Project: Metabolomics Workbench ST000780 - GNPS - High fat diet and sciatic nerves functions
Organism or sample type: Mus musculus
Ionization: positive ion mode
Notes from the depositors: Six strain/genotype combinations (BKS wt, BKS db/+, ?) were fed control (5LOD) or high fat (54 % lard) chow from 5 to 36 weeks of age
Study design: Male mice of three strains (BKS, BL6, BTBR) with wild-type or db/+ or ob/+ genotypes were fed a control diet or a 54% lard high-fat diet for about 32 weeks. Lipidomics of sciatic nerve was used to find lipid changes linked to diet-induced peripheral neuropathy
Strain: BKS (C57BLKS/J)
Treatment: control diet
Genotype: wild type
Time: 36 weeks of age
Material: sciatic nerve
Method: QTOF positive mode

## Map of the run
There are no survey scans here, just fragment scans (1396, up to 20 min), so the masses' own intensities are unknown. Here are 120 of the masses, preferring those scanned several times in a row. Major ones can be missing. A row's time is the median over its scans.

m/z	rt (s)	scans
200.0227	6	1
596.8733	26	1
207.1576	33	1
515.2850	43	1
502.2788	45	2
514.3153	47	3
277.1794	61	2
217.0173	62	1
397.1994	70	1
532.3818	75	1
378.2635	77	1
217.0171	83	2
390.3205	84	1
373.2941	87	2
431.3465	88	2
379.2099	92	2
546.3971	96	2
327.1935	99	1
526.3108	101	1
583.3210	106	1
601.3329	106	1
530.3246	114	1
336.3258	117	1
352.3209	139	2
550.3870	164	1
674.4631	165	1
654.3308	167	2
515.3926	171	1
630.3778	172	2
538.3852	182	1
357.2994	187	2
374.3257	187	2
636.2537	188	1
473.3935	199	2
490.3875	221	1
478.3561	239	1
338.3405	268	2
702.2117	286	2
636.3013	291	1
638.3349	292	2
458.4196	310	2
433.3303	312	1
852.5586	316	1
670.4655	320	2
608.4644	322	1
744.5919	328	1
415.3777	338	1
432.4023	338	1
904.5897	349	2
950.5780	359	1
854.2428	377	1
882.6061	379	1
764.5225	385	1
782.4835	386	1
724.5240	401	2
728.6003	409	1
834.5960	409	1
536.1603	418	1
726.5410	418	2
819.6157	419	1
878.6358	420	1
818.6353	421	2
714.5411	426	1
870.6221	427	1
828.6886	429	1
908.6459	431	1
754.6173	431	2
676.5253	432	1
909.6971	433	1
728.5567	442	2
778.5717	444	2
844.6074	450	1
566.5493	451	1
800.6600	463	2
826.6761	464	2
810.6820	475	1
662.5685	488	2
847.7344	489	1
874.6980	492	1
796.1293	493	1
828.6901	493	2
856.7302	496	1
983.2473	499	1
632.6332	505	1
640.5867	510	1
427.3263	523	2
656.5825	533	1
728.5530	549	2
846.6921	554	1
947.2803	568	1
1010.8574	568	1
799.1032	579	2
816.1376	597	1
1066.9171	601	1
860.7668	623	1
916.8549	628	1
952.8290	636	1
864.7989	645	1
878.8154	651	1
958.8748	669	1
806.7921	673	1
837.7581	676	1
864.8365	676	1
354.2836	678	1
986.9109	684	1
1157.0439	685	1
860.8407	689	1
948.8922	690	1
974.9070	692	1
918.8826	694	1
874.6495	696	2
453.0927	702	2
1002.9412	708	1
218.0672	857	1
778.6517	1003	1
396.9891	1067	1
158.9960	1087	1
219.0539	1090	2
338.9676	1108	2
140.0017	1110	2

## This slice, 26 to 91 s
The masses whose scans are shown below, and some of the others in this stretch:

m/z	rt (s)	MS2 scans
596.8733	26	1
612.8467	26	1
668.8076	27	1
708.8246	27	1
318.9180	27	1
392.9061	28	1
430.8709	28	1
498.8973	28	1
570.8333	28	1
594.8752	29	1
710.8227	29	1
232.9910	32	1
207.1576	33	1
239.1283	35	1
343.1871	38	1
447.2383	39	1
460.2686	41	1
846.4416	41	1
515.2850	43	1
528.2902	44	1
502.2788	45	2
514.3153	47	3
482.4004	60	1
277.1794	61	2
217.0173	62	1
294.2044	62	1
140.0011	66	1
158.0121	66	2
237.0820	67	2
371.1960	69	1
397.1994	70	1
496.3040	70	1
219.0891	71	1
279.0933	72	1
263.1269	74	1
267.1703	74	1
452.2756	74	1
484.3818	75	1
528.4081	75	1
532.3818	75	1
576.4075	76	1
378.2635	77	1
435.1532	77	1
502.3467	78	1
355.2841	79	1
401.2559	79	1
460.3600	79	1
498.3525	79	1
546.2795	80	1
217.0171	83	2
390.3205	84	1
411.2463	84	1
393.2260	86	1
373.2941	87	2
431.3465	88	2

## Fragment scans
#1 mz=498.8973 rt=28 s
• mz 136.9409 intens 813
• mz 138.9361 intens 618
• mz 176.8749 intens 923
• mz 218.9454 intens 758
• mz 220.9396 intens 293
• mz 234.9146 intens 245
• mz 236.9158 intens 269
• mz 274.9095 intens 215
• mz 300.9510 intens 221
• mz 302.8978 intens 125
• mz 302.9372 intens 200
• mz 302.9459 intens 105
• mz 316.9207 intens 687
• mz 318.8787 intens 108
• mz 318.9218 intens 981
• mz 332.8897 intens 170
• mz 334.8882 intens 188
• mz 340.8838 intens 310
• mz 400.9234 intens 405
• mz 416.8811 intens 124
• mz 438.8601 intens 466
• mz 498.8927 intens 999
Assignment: Likely salt cluster ion. Estimated probability 0.80.

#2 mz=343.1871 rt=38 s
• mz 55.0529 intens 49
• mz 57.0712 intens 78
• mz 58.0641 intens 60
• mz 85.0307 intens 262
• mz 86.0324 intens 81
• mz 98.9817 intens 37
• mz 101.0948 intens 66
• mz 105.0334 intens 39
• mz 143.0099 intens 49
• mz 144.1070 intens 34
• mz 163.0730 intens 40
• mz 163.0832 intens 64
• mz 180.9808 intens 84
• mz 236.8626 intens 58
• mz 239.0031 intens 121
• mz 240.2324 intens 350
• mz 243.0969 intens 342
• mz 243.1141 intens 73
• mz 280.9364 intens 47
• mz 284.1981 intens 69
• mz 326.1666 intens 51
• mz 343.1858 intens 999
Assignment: Unassigned.

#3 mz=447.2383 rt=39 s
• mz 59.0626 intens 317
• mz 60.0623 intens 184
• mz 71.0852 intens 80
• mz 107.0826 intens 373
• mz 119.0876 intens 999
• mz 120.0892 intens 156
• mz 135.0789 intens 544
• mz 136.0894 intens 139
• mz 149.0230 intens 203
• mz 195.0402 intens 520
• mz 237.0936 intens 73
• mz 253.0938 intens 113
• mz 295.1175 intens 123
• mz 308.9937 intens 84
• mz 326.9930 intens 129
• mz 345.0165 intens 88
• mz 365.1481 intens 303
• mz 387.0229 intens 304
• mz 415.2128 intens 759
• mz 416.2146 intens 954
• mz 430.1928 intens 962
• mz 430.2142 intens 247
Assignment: Mass differences fit NH3 to 430.2142, CH4O to 415.2128. Fragments with one fitting formula: 71.0852 C5H11+.

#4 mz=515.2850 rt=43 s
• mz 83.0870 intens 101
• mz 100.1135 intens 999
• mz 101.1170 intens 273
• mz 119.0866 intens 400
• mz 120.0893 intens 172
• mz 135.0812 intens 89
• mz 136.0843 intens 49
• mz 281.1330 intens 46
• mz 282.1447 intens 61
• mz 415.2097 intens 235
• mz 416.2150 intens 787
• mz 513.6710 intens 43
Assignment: Fragments with one fitting formula: 135.0812 C9H11O+, 119.0866 C9H11+.

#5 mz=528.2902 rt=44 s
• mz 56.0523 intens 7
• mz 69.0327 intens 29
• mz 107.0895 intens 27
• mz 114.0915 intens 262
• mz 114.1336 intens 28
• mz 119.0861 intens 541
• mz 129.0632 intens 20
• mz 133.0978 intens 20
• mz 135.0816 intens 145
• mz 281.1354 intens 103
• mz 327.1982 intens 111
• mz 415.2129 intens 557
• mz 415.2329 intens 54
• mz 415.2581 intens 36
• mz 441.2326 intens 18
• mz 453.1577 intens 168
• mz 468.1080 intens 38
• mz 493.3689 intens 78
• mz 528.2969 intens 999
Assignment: Fragments with one fitting formula: 135.0816 C9H11O+, 119.0861 C9H11+.

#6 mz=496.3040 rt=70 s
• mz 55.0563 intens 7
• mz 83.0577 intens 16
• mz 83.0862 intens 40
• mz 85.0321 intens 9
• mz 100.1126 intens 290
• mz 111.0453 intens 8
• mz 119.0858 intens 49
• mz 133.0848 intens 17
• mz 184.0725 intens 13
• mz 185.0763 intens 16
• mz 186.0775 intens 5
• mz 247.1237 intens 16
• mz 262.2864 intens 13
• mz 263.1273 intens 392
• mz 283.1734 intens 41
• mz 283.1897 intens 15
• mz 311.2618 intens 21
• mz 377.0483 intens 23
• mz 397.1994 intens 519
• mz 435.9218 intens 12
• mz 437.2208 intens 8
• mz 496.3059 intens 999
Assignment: Fragments with one fitting formula: 119.0858 C9H11+, 100.1126 C6H14N+, 83.0862 C6H11+.

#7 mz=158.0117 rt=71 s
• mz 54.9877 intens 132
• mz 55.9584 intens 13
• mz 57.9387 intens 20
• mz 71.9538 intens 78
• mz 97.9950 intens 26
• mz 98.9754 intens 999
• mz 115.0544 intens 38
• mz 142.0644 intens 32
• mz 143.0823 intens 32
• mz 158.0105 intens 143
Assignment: Likely inorganic or metal-containing ion. Estimated probability 0.80.

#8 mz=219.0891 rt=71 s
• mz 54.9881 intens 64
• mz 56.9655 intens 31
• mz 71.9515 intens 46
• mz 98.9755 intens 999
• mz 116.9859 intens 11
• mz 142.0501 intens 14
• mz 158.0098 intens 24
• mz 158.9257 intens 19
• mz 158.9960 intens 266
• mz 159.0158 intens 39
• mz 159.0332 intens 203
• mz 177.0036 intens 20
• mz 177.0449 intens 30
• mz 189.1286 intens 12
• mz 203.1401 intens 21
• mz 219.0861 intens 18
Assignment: Likely metal adduct ion. Estimated probability 0.71.

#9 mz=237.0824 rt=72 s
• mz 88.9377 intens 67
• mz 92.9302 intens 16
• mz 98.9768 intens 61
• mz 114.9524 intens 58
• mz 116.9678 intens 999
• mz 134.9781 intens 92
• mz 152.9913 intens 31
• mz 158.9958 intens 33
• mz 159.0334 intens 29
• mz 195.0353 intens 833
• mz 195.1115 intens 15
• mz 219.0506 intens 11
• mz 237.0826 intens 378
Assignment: Likely inorganic or metal-containing ion. Estimated probability 0.93.

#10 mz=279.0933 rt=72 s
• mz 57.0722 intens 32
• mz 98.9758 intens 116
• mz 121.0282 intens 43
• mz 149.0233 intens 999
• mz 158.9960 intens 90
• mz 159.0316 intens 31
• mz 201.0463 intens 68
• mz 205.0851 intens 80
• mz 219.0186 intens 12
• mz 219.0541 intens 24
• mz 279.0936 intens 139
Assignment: Ion formula C18H16OP+; adduct and structure open. Much of the strong signal is not assigned to this ion.

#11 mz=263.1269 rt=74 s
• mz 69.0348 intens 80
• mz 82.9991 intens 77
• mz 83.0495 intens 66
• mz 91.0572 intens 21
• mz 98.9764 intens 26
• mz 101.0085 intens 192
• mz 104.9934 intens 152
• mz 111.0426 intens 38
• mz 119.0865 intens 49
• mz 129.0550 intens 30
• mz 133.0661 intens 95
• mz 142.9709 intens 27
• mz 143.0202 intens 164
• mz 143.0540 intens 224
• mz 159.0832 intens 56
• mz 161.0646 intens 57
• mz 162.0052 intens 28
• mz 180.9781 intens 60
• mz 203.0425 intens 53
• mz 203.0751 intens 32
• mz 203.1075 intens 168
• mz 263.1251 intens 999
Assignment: Mass differences fit C2H4O2 to 203.1075. Fragments with one fitting formula: 119.0865 C9H11+.

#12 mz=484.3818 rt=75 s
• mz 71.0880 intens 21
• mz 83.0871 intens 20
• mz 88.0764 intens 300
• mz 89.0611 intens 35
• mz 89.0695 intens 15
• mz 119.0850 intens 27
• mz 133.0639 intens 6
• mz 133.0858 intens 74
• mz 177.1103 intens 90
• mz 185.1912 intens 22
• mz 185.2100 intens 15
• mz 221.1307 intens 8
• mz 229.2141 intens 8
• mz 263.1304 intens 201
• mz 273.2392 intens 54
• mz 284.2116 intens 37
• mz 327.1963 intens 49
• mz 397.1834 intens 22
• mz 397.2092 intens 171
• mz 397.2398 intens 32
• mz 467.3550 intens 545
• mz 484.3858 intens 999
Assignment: Best ion formula, uncertain: C24H54NO8+. This scan alone may not settle the call.

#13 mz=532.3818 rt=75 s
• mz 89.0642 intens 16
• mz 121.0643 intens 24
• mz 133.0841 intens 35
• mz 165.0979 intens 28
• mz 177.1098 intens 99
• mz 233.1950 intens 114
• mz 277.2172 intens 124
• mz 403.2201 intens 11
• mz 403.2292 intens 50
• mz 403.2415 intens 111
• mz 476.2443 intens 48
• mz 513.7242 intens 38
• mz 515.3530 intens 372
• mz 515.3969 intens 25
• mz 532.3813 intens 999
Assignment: Best ion formula, uncertain: C28H54NO8+. This scan alone may not settle the call.

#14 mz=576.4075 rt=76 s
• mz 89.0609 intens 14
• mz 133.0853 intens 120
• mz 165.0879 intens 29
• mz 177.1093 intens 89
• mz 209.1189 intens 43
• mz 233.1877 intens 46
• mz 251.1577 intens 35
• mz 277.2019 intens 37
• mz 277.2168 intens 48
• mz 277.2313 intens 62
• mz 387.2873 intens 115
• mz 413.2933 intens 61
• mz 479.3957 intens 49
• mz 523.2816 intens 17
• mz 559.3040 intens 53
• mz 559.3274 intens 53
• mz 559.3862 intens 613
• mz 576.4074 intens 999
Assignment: [M+NH4]+ of C30H54O9, probably Anapoe-X-114, CC(C)(C)CC(C)(C)c1ccc(OCCOCCOCCOCCOCCOCCOCCOCCO)cc1. Estimated probability 0.70. Likely class: Benzene and substituted derivatives. This scan alone may not settle the call.
Possible structures for C30H54O9 [M+NH4]+ (probability): 0.70 Anapoe-X-114, CC(C)(C)CC(C)(C)c1ccc(OCCOCCOCCOCCOCCOCCOCCOCCO)cc1 | 0.03 CCCCCCCCc1ccc(OCCOCCOCCOCCOCCOCCOCCOCCO)cc1 | 0.27 none of these
Peaks: 576.4074 precursor | 559.3862 C30H55O9+ | 479.3957 C26H55O7+ | 277.2168 C18H29O2+ from *CCOCCOc1ccc(C(C)(C)CC(C)(C)C)cc1 | 277.2019 C14H29O5+ | 209.1189 C12H17O3+ | 133.0853 C6H13O3+ from *CCOCCOCCO

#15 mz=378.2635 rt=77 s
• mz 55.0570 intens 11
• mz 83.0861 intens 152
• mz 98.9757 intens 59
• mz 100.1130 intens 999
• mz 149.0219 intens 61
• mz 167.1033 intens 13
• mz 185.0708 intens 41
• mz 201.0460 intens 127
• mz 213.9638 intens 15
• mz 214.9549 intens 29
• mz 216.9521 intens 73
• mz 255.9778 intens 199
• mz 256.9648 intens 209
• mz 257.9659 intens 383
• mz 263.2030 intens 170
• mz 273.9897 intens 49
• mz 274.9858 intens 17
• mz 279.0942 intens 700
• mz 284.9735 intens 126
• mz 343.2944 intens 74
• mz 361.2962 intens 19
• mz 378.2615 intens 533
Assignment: Best ion formula, uncertain: C22H36NO4+. This spectrum alone may not be enough to confirm it.

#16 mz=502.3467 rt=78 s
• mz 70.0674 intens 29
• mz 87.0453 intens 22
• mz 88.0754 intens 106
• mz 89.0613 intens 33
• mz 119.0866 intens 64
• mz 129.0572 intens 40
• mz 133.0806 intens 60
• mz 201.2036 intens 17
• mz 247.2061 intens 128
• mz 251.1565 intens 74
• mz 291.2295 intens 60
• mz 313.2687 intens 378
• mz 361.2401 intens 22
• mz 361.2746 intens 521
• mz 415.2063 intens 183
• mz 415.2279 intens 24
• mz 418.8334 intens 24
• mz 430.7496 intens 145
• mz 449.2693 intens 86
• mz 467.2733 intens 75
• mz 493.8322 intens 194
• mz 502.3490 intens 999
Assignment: Fragments with one fitting formula: 119.0866 C9H11+, 88.0754 C4H10NO+.

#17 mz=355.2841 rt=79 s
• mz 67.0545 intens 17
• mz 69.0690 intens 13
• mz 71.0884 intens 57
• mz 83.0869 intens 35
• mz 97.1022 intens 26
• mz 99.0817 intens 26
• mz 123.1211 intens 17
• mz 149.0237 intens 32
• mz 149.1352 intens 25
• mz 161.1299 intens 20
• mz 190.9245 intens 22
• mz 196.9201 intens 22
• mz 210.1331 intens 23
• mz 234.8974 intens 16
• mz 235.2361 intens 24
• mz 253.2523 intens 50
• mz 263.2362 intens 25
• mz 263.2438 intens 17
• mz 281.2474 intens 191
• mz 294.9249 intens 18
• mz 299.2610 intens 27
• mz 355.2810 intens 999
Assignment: Fragments with one fitting formula: 97.1022 C7H13+, 69.0690 C5H9+, 67.0545 C5H7+. Candidate ion formulas, none certain: C21H39O4+, score 0.38.

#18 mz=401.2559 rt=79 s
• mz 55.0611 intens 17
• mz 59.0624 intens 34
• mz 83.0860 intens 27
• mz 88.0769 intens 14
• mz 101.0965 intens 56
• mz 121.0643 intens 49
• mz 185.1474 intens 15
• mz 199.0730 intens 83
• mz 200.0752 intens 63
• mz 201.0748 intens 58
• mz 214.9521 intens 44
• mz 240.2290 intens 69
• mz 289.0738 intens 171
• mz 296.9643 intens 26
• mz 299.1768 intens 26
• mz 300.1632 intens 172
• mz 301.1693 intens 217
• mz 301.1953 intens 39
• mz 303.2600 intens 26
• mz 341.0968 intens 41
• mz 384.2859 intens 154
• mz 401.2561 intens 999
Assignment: Fragments with one fitting formula: 101.0965 C6H13O+, 83.0860 C6H11+.

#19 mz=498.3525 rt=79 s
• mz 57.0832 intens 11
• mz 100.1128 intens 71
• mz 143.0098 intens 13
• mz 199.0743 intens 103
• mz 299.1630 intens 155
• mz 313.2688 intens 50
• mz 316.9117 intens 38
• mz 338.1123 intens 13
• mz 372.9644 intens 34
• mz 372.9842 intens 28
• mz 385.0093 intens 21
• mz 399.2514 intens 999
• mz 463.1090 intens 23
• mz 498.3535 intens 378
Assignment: Fragments with one fitting formula: 100.1128 C6H14N+. Candidate ion formulas, none certain: C24H53NO7P+, score 0.25.

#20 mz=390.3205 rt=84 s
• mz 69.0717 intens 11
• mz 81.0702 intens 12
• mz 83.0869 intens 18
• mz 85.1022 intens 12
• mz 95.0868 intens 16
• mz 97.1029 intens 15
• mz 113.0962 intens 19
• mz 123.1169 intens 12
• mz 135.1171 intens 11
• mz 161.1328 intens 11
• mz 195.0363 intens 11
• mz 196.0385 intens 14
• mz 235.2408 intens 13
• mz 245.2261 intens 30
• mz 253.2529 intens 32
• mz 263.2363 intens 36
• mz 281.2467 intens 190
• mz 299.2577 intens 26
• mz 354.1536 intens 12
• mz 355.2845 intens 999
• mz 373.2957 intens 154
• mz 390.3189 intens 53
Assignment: Ion C21H44NO5+, likely [M+NH4]+ of C21H40O5; structure open. Estimated probability 0.99. Likely class: Glycerolipids.
Peaks: 390.3189 precursor | 373.2957 C21H41O5+ | 355.2845 C21H39O4+ | 281.2467 C18H33O2+

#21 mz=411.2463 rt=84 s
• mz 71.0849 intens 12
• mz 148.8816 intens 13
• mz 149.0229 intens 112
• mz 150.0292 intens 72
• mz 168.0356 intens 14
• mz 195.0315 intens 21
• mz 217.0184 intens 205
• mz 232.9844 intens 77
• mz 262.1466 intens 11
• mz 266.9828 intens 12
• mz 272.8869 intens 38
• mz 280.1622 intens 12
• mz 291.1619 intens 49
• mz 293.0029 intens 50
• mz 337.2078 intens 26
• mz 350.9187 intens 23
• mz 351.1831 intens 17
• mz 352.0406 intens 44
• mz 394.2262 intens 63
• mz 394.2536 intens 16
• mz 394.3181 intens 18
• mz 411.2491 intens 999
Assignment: Fragments with one fitting formula: 150.0292 C6H4N3O2+, 71.0849 C5H11+.

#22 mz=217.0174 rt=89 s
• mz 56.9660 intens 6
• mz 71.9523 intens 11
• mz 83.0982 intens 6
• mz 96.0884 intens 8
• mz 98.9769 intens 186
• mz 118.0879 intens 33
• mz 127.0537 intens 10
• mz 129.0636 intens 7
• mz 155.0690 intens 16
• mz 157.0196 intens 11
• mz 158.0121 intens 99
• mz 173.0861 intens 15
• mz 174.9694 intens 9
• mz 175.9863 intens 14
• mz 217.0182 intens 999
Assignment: Reads as iron adduct ion (FeC10H11NO+). Estimated probability 0.55.

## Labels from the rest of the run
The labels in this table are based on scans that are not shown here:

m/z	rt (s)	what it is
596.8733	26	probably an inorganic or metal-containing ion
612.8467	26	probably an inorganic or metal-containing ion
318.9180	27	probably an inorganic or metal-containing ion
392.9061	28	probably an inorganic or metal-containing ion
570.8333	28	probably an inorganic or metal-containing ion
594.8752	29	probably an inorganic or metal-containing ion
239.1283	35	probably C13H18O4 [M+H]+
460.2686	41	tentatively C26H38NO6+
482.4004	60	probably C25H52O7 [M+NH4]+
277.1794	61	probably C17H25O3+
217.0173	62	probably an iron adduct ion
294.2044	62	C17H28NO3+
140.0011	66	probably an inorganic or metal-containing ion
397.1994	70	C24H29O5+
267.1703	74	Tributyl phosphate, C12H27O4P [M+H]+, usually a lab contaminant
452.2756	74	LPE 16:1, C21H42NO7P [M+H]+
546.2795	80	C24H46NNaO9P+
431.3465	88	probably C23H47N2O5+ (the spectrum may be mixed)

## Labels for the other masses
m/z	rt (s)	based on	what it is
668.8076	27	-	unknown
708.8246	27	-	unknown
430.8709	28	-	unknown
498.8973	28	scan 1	probably a salt cluster ion
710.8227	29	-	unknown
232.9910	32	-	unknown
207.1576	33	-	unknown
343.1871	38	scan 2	unknown
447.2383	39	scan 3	unknown
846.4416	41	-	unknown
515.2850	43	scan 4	unknown
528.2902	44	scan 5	unknown
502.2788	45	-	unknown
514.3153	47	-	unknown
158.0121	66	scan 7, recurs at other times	probably an inorganic or metal-containing ion (perhaps background, or a peak's tail)
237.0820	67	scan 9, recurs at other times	probably an inorganic or metal-containing ion (perhaps background, or a peak's tail)
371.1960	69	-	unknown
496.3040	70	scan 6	unknown
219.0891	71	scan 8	probably a metal adduct ion
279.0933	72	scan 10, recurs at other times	probably C18H16OP+ (the spectrum may be mixed) (perhaps background, or a peak's tail)
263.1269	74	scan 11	unknown
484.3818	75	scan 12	tentatively C24H54NO8+
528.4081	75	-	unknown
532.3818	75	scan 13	tentatively C28H54NO8+
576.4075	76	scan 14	likely Anapoe-X-114, C30H54O9 [M+NH4]+, usually a lab contaminant
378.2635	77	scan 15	tentatively C22H36NO4+
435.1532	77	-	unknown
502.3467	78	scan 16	unknown
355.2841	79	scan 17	unknown
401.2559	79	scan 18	unknown
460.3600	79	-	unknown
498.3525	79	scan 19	unknown
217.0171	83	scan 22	probably an iron adduct ion
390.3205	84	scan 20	probably C21H40O5 [M+NH4]+
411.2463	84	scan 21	unknown
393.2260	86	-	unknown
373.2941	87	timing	probably [M+H]+ of the molecule that gives 390.3205 (C21H40O5)

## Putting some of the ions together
- At 84 s, 2 masses probably come from one molecule, C21H40O5: 390.3205 [M+NH4]+ and 373.2941 [M+H]+.